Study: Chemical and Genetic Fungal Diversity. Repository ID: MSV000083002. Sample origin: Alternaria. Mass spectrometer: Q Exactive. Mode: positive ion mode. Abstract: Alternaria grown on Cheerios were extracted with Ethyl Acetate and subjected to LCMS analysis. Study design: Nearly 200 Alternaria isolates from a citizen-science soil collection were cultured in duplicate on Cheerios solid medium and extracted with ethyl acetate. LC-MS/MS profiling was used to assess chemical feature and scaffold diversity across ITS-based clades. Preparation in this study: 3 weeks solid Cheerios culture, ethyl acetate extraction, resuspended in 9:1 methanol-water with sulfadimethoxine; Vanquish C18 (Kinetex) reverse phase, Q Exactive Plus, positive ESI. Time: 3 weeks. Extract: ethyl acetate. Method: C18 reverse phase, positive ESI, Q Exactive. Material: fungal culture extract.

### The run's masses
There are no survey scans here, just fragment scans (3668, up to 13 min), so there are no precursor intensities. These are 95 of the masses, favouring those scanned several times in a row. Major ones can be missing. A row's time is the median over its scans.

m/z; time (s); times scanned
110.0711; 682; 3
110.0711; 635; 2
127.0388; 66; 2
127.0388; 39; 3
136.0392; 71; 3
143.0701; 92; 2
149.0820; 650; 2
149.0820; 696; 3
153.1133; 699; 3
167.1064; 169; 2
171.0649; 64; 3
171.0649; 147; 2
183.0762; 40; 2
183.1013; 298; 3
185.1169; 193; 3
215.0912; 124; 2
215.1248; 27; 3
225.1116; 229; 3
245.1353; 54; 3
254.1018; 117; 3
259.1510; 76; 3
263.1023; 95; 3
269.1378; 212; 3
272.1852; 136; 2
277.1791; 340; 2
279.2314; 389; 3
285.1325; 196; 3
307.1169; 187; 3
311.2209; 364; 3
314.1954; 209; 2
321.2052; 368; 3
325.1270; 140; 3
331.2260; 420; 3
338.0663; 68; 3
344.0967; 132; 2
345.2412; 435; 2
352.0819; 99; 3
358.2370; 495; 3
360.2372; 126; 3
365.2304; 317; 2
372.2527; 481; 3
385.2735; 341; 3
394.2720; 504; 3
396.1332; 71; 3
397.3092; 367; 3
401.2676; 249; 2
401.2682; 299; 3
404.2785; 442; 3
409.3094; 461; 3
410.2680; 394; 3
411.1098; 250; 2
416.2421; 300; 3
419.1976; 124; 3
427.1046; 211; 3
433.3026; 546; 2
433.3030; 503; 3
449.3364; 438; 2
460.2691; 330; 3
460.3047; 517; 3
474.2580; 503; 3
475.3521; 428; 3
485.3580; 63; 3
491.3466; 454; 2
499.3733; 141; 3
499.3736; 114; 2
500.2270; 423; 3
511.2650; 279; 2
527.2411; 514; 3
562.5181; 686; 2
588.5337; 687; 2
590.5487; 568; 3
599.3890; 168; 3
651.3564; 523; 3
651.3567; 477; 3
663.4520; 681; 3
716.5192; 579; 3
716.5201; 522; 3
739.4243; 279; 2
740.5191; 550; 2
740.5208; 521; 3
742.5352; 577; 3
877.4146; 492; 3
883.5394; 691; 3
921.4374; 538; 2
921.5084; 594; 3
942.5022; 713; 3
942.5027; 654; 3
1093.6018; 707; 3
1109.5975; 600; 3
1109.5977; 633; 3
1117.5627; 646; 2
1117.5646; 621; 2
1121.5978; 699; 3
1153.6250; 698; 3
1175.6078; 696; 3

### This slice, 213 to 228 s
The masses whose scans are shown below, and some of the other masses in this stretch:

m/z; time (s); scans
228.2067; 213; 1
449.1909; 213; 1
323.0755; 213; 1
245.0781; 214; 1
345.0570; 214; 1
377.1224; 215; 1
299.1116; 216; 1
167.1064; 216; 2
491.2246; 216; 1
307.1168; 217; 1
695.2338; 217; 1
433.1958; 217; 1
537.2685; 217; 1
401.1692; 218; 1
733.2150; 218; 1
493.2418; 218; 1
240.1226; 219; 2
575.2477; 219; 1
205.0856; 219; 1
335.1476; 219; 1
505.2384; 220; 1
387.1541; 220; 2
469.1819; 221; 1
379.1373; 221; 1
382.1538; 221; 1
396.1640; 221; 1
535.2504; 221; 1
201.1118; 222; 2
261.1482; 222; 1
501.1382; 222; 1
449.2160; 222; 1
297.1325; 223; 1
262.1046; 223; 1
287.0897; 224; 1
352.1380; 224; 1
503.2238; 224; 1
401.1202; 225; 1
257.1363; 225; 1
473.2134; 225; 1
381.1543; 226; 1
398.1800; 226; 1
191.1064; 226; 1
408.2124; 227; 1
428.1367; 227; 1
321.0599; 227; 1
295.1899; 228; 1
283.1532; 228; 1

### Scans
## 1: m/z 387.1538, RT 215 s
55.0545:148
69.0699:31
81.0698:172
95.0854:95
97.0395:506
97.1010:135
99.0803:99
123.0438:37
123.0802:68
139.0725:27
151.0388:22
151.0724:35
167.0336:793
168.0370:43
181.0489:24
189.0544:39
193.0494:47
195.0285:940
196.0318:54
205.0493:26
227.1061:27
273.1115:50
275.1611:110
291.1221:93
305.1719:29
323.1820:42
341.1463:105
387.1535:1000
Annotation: Ion C20H23N2O6+, likely [M+H]+ of C20H22N2O6; structure open.
Annotated peaks:
- 55.0545: C4H7+
- 81.0698: C6H9+
- 95.0854: C7H11+
- 97.0395: C4H5N2O+
- 97.1010: C7H13+
- 99.0803: C6H11O+
- 123.0802: C8H11O+
- 167.0336: C8H7O4+
- 189.0544: C11H9O3+
- 193.0494: C10H9O4+
- 195.0285: C9H7O5+
- 273.1115: C16H17O4+
- 291.1221: C16H19O5+ (loss of C4H4N2O)
- 387.1535: precursor

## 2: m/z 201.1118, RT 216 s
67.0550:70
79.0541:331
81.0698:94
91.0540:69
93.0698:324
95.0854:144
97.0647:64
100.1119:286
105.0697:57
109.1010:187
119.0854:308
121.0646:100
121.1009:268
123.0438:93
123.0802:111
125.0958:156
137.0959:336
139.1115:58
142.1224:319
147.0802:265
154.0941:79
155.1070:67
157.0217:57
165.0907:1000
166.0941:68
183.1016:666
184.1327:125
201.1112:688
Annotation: Ion C10H17O4+, likely [M+H]+ of C10H16O4; structure open.
Annotated peaks:
- 67.0550: C5H7+
- 79.0541: C6H7+
- 81.0698: C6H9+
- 91.0540: C7H7+
- 93.0698: C7H9+
- 95.0854: C7H11+
- 97.0647: C6H9O+
- 105.0697: C8H9+
- 109.1010: C8H13+ (loss of C2H4O4)
- 119.0854: C9H11+
- 121.0646: C8H9O+
- 121.1009: C9H13+ (loss of CH4O4)
- 123.0438: C7H7O2+
- 123.0802: C8H11O+ (loss of C2H6O3)
- 125.0958: C8H13O+ (loss of C2H4O3)
- 137.0959: C9H13O+ (loss of CH2O2 + H2O)
- 139.1115: C9H15O+ (loss of CH2O3)
- 147.0802: C10H11O+ (loss of 3 H2O)
- 155.1070: C9H15O2+ (loss of CH2O2)
- 165.0907: C10H13O2+ (loss of 2 H2O)
- 183.1016: C10H15O3+ (loss of H2O)
- 201.1112: precursor

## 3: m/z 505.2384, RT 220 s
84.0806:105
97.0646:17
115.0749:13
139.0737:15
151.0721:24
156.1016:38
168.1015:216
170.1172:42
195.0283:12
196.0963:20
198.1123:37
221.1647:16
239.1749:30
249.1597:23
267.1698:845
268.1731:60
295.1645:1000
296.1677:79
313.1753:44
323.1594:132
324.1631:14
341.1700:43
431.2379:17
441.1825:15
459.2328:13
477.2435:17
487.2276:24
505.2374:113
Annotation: Low-mass fragments fit 84.0806 C5H10N+. Candidate ion formulas, none certain: C23H41N2O6S2+, score 0.18. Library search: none.

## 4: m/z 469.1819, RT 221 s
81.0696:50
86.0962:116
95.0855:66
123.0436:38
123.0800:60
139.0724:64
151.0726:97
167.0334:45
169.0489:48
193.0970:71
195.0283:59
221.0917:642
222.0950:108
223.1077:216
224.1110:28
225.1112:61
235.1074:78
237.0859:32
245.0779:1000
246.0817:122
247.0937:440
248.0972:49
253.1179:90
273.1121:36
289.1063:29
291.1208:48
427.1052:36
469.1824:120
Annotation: Low-mass fragments fit 123.0800 C8H11O+, 95.0855 C7H11+, 86.0962 C5H12N+. No confident formula. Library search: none.

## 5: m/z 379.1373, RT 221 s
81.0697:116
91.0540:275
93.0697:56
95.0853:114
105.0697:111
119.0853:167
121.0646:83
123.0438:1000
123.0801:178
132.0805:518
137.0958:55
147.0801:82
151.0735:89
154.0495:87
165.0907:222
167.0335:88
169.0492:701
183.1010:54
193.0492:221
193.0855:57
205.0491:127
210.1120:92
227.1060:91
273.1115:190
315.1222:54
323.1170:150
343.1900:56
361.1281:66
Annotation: Best ion formula, uncertain: C19H23O8+.
Annotated peaks:
- 81.0697: C6H9+
- 91.0540: C7H7+
- 93.0697: C7H9+
- 95.0853: C7H11+
- 105.0697: C8H9+
- 119.0853: C9H11+
- 121.0646: C8H9O+
- 123.0438: C7H7O2+
- 123.0801: C8H11O+
- 137.0958: C9H13O+
- 147.0801: C10H11O+
- 165.0907: C10H13O2+
- 167.0335: C8H7O4+
- 169.0492: C8H9O4+
- 183.1010: C10H15O3+
- 193.0492: C10H9O4+
- 193.0855: C11H13O3+
- 205.0491: C11H9O4+
- 227.1060: C15H15O2+
- 273.1115: C16H17O4+
- 315.1222: C18H19O5+ (loss of CH2O2 + H2O)
- 361.1281: C19H21O7+ (loss of H2O)

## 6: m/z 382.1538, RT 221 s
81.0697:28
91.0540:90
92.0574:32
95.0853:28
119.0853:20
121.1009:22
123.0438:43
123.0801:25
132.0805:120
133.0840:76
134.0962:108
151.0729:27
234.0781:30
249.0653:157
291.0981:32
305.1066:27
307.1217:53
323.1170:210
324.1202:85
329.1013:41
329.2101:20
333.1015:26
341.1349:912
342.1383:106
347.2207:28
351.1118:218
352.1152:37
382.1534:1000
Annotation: Precursor loses CH5N to 351.1118. Low-mass fragments fit 134.0962 C9H12N+, 132.0805 C9H10N+, 91.0540 C7H7+. No confident formula. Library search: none.

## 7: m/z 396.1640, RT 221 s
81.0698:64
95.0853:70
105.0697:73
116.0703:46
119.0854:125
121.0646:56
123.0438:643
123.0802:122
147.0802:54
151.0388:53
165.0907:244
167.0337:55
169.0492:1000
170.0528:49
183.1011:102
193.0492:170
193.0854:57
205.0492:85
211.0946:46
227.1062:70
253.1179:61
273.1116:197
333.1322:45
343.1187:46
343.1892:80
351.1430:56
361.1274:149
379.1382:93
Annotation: Best ion formula, uncertain: C19H26NO8+.
Annotated peaks:
- 81.0698: C6H9+
- 95.0853: C7H11+
- 105.0697: C8H9+
- 119.0854: C9H11+
- 121.0646: C8H9O+
- 123.0438: C7H7O2+
- 123.0802: C8H11O+
- 147.0802: C10H11O+
- 151.0388: C8H7O3+
- 165.0907: C10H13O2+
- 167.0337: C8H7O4+
- 169.0492: C8H9O4+
- 183.1011: C10H15O3+
- 193.0492: C10H9O4+
- 193.0854: C11H13O3+
- 205.0492: C11H9O4+
- 227.1062: C15H15O2+
- 273.1116: C16H17O4+
- 333.1322: C18H21O6+ (loss of CH5NO2)
- 351.1430: C18H23O7+ (loss of CH3NO)
- 361.1274: C19H21O7+ (loss of H2O + NH3)
- 379.1382: C19H23O8+ (loss of NH3)

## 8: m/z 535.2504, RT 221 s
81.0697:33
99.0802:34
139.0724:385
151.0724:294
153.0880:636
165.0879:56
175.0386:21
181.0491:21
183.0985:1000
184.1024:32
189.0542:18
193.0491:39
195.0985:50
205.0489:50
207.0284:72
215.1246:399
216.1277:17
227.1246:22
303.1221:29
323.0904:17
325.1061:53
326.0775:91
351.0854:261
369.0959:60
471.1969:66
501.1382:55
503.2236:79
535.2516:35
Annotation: No confident formula. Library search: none.

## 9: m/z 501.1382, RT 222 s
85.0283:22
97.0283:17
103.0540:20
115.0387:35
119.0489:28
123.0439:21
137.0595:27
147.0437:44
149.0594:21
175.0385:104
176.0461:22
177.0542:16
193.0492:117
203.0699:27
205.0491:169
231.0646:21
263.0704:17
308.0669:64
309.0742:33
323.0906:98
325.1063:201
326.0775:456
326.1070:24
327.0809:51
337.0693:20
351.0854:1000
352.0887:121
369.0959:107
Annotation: Ion C25H25O11+, likely [M+H]+ of C25H24O11; structure open.
Annotated peaks:
- 147.0437: C9H7O2+
- 175.0385: C10H7O3+
- 193.0492: C10H9O4+
- 205.0491: C11H9O4+
- 323.0906: C19H15O5+
- 325.1063: C19H17O5+
- 326.0775: C18H14O6+•
- 351.0854: C20H15O6+
- 369.0959: C20H17O7+

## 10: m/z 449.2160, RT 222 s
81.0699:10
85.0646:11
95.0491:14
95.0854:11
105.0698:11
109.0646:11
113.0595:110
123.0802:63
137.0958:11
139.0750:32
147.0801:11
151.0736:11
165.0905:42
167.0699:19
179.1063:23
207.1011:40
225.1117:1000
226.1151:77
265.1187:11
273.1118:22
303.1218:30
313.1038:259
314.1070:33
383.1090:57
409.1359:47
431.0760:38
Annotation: Ion formula C24H33O8+; adduct and structure open.
Annotated peaks:
- 113.0595: C6H9O2+
- 123.0802: C8H11O+
- 165.0905: C10H13O2+
- 225.1117: C12H17O4+

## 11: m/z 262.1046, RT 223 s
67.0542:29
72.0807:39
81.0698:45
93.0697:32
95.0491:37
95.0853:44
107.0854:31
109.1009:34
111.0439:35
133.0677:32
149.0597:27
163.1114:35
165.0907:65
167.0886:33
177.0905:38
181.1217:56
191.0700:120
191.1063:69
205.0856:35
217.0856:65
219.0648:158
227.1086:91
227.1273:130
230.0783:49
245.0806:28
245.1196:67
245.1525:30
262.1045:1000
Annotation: Ion C12H17NNaO4+, likely [M+Na]+ of C12H17NO4; structure open. This scan alone may not settle the call.
Possible structures for C12H17NO4 [M+Na]+ (probability):
- Dihydroisoflavipucine, Cc1cc2c(c(=O)[nH]1)OC(C(O)CC(C)C)O2 (12%)
- none of these (88%)
Annotated peaks:
- 67.0542: C5H7+
- 72.0807: C4H10N+
- 81.0698: C6H9+
- 93.0697: C7H9+
- 95.0491: C6H7O+
- 95.0853: C7H11+
- 107.0854: C8H11+
- 109.1009: C8H13+
- 111.0439: C6H7O2+
- 149.0597: C9H9O2+
- 163.1114: C11H15O+ (loss of CH2NNaO3)
- 165.0907: C10H13O2+ (loss of C2H4NNaO2)
- 177.0905: C11H13O2+ (loss of CH4NNaO2)
- 181.1217: C11H17O2+ (loss of CNNaO2)
- 191.0700: C11H11O3+
- 191.1063: C12H15O2+ (loss of H2NNaO2)
- 205.0856: C12H13O3+
- 230.0783: C11H13NNaO3+ (loss of CH4O)
- 262.1045: precursor

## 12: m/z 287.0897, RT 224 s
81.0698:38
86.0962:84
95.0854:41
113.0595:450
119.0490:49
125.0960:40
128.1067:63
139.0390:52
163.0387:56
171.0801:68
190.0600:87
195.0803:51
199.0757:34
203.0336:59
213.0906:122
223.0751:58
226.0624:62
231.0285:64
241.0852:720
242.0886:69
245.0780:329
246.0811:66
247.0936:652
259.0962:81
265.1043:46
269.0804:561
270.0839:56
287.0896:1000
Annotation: Precursor loses H2O to 269.0804, CH2O2 to 241.0852, C2H2O3 to 213.0906. Low-mass fragments fit 139.0390 C7H7O3+, 128.1067 C7H14NO+, 125.0960 C8H13O+, 113.0595 C6H9O2+, 95.0854 C7H11+, 86.0962 C5H12N+, 81.0698 C6H9+. No confident formula. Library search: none.

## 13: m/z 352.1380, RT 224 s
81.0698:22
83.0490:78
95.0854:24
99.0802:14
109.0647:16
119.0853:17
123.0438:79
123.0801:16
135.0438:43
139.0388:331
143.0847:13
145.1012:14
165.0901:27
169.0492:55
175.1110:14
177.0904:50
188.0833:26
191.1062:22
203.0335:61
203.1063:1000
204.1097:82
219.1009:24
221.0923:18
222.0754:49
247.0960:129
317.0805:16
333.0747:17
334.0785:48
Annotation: Best ion formula, uncertain: C17H22NO7+.
Annotated peaks:
- 83.0490: C5H7O+
- 123.0438: C7H7O2+
- 135.0438: C8H7O2+
- 139.0388: C7H7O3+
- 169.0492: C8H9O4+
- 177.0904: C11H13O2+
- 203.0335: C11H7O4+
- 203.1063: C13H15O2+
- 222.0754: C11H12NO4+
- 247.0960: C14H15O4+

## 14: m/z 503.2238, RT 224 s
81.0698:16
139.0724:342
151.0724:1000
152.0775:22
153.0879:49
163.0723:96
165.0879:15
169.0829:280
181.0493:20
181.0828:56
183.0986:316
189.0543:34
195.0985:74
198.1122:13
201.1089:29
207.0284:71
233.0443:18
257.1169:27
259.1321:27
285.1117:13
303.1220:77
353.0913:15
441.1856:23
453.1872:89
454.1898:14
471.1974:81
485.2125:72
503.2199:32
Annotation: Candidate ion formulas, none certain: C25H36NaO9+, score 0.27. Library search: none.

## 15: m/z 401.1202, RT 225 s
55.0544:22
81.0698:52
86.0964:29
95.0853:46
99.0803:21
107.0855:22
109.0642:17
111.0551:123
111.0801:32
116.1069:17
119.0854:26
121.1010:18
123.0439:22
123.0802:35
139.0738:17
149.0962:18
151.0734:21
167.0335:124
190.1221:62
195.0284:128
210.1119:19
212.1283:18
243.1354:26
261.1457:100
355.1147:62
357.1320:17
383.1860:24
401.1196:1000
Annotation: Precursor loses CH2O2 to 355.1147. Low-mass fragments fit 149.0962 C10H13O+, 123.0802 C8H11O+, 123.0439 C7H7O2+, 121.1010 C9H13+, 119.0854 C9H11+, 116.1069 C6H14NO+, 111.0801 C7H11O+, 111.0551 C5H7N2O+, 109.0642 C7H9O+, 107.0855 C8H11+, 99.0803 C6H11O+, 95.0853 C7H11+, 86.0964 C5H12N+, 81.0698 C6H9+, 55.0544 C4H7+. Commonly read as 86.0964 (leucine or isoleucine immonium), though other structures fit. Candidate ion formulas, none certain: C17H17N6O6+, score 0.38. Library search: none.

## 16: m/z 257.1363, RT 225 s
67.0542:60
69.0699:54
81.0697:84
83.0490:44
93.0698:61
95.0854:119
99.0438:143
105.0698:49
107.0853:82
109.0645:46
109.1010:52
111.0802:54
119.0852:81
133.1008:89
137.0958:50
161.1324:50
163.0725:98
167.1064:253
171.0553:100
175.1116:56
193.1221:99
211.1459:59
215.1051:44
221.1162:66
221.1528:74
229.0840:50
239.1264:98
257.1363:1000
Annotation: Precursor loses H2O to 239.1264, 2 H2O to 221.1162. Low-mass fragments fit 137.0958 C9H13O+, 133.1008 C10H13+, 119.0852 C9H11+, 111.0802 C7H11O+, 109.1010 C8H13+, 109.0645 C7H9O+, 107.0853 C8H11+, 105.0698 C8H9+, 99.0438 C5H7O2+, 95.0854 C7H11+, 93.0698 C7H9+, 83.0490 C5H7O+, 81.0697 C6H9+, 69.0699 C5H9+, 67.0542 C5H7+. No confident formula. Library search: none.

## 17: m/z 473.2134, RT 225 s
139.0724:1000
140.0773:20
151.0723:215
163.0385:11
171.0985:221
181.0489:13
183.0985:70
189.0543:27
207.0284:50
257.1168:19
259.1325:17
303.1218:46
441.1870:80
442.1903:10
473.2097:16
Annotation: Best ion formula, uncertain: C24H34NaO8+.
Annotated peaks:
- 139.0724: C6H12NaO2+
- 151.0723: C7H12NaO2+
- 171.0985: C7H16NaO3+
- 183.0985: C8H16NaO3+
- 207.0284: C10H7O5+
- 303.1218: C17H19O5+
- 441.1870: C23H30NaO7+ (loss of CH4O)
- 473.2097: precursor

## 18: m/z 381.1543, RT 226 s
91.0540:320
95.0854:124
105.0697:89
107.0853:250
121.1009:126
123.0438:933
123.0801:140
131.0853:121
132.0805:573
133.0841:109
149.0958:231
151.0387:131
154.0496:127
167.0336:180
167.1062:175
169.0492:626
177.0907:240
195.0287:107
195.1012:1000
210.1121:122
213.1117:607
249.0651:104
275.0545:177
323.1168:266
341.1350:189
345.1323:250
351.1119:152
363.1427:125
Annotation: Ion C19H25O8+, likely [M+H]+ of C19H24O8; structure open.
Annotated peaks:
- 91.0540: C7H7+
- 95.0854: C7H11+
- 105.0697: C8H9+
- 107.0853: C8H11+
- 121.1009: C9H13+
- 123.0438: C7H7O2+
- 123.0801: C8H11O+
- 131.0853: C10H11+
- 149.0958: C10H13O+
- 151.0387: C8H7O3+
- 167.0336: C8H7O4+
- 167.1062: C10H15O2+
- 169.0492: C8H9O4+
- 177.0907: C11H13O2+
- 195.0287: C9H7O5+
- 195.1012: C11H15O3+
- 213.1117: C11H17O4+
- 345.1323: C19H21O6+ (loss of 2 H2O)
- 363.1427: C19H23O7+ (loss of H2O)

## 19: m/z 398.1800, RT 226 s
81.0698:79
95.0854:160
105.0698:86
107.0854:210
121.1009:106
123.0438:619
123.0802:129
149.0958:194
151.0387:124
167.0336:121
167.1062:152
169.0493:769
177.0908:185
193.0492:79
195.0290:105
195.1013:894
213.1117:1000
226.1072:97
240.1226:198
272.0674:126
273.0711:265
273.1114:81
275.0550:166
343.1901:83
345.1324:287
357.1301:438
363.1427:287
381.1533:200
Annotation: Comes out with scan 18, and the two masses fit one molecule, C19H24O8, as [M+H]+ there and [M+NH4]+ here. So this ion is probably C19H28NO8+.
Annotated peaks:
- 81.0698: C6H9+
- 95.0854: C7H11+
- 105.0698: C8H9+
- 107.0854: C8H11+
- 121.1009: C9H13+
- 123.0438: C7H7O2+
- 123.0802: C8H11O+
- 149.0958: C10H13O+
- 151.0387: C8H7O3+
- 167.0336: C8H7O4+
- 167.1062: C10H15O2+
- 169.0493: C8H9O4+
- 177.0908: C11H13O2+
- 193.0492: C10H9O4+
- 195.0290: C9H7O5+
- 195.1013: C11H15O3+
- 213.1117: C11H17O4+
- 226.1072: C11H16NO4+
- 240.1226: C12H18NO4+
- 273.1114: C16H17O4+
- 345.1324: C19H21O6+ (loss of 2 H2O + NH3)
- 363.1427: C19H23O7+ (loss of H2O + NH3)
- 381.1533: C19H25O8+ (loss of NH3)

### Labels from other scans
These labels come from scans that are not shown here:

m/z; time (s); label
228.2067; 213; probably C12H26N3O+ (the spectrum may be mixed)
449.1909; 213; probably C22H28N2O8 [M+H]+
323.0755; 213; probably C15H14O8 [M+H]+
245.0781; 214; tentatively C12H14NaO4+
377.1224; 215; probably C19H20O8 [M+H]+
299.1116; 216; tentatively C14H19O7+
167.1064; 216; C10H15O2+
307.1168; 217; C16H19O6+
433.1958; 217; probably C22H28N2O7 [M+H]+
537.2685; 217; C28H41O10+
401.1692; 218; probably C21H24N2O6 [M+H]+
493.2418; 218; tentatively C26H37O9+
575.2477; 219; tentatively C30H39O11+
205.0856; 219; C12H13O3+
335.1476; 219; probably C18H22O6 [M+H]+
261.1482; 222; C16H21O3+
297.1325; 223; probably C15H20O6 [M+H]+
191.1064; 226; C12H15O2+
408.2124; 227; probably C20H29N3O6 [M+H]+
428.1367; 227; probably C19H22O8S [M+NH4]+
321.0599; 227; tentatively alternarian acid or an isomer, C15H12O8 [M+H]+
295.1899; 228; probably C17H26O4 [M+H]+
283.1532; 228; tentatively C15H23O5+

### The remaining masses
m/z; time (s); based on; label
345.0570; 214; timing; probably [M+Na]+ of the molecule that gives 323.0755 (C15H14O8)
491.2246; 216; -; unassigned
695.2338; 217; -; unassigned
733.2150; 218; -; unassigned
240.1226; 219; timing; probably [M+H]+ of the molecule that gives 262.1046 (C12H17NO4)
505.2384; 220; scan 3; unassigned
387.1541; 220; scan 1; probably C20H22N2O6 [M+H]+
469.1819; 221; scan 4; unassigned
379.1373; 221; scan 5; tentatively C19H23O8+
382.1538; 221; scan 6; unassigned
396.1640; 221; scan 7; tentatively C19H26NO8+
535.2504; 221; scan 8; unassigned
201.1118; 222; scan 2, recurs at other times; probably C10H16O4 [M+H]+ (perhaps background, or a peak's tail)
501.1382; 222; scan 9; probably C25H24O11 [M+H]+
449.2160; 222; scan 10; C24H33O8+
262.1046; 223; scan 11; probably C12H17NO4 [M+Na]+
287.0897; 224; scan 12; unassigned
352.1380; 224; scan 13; tentatively C17H22NO7+
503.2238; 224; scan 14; unassigned
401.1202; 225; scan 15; unassigned
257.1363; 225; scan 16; unassigned
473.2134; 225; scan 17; tentatively C24H34NaO8+
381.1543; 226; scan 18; probably C19H24O8 [M+H]+
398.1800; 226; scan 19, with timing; probably [M+NH4]+ of the molecule that gives 381.1543 (C19H24O8)

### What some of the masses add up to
- At 213 s, 2 masses probably come from one molecule, C15H14O8: 323.0755 [M+H]+ and 345.0570 [M+Na]+.
- At 223 s, 2 masses probably come from one molecule, C12H17NO4: 262.1046 [M+Na]+ and 240.1226 [M+H]+.
- At 226 s, 2 masses probably come from one molecule, C19H24O8: 381.1543 [M+H]+ and 398.1800 [M+NH4]+.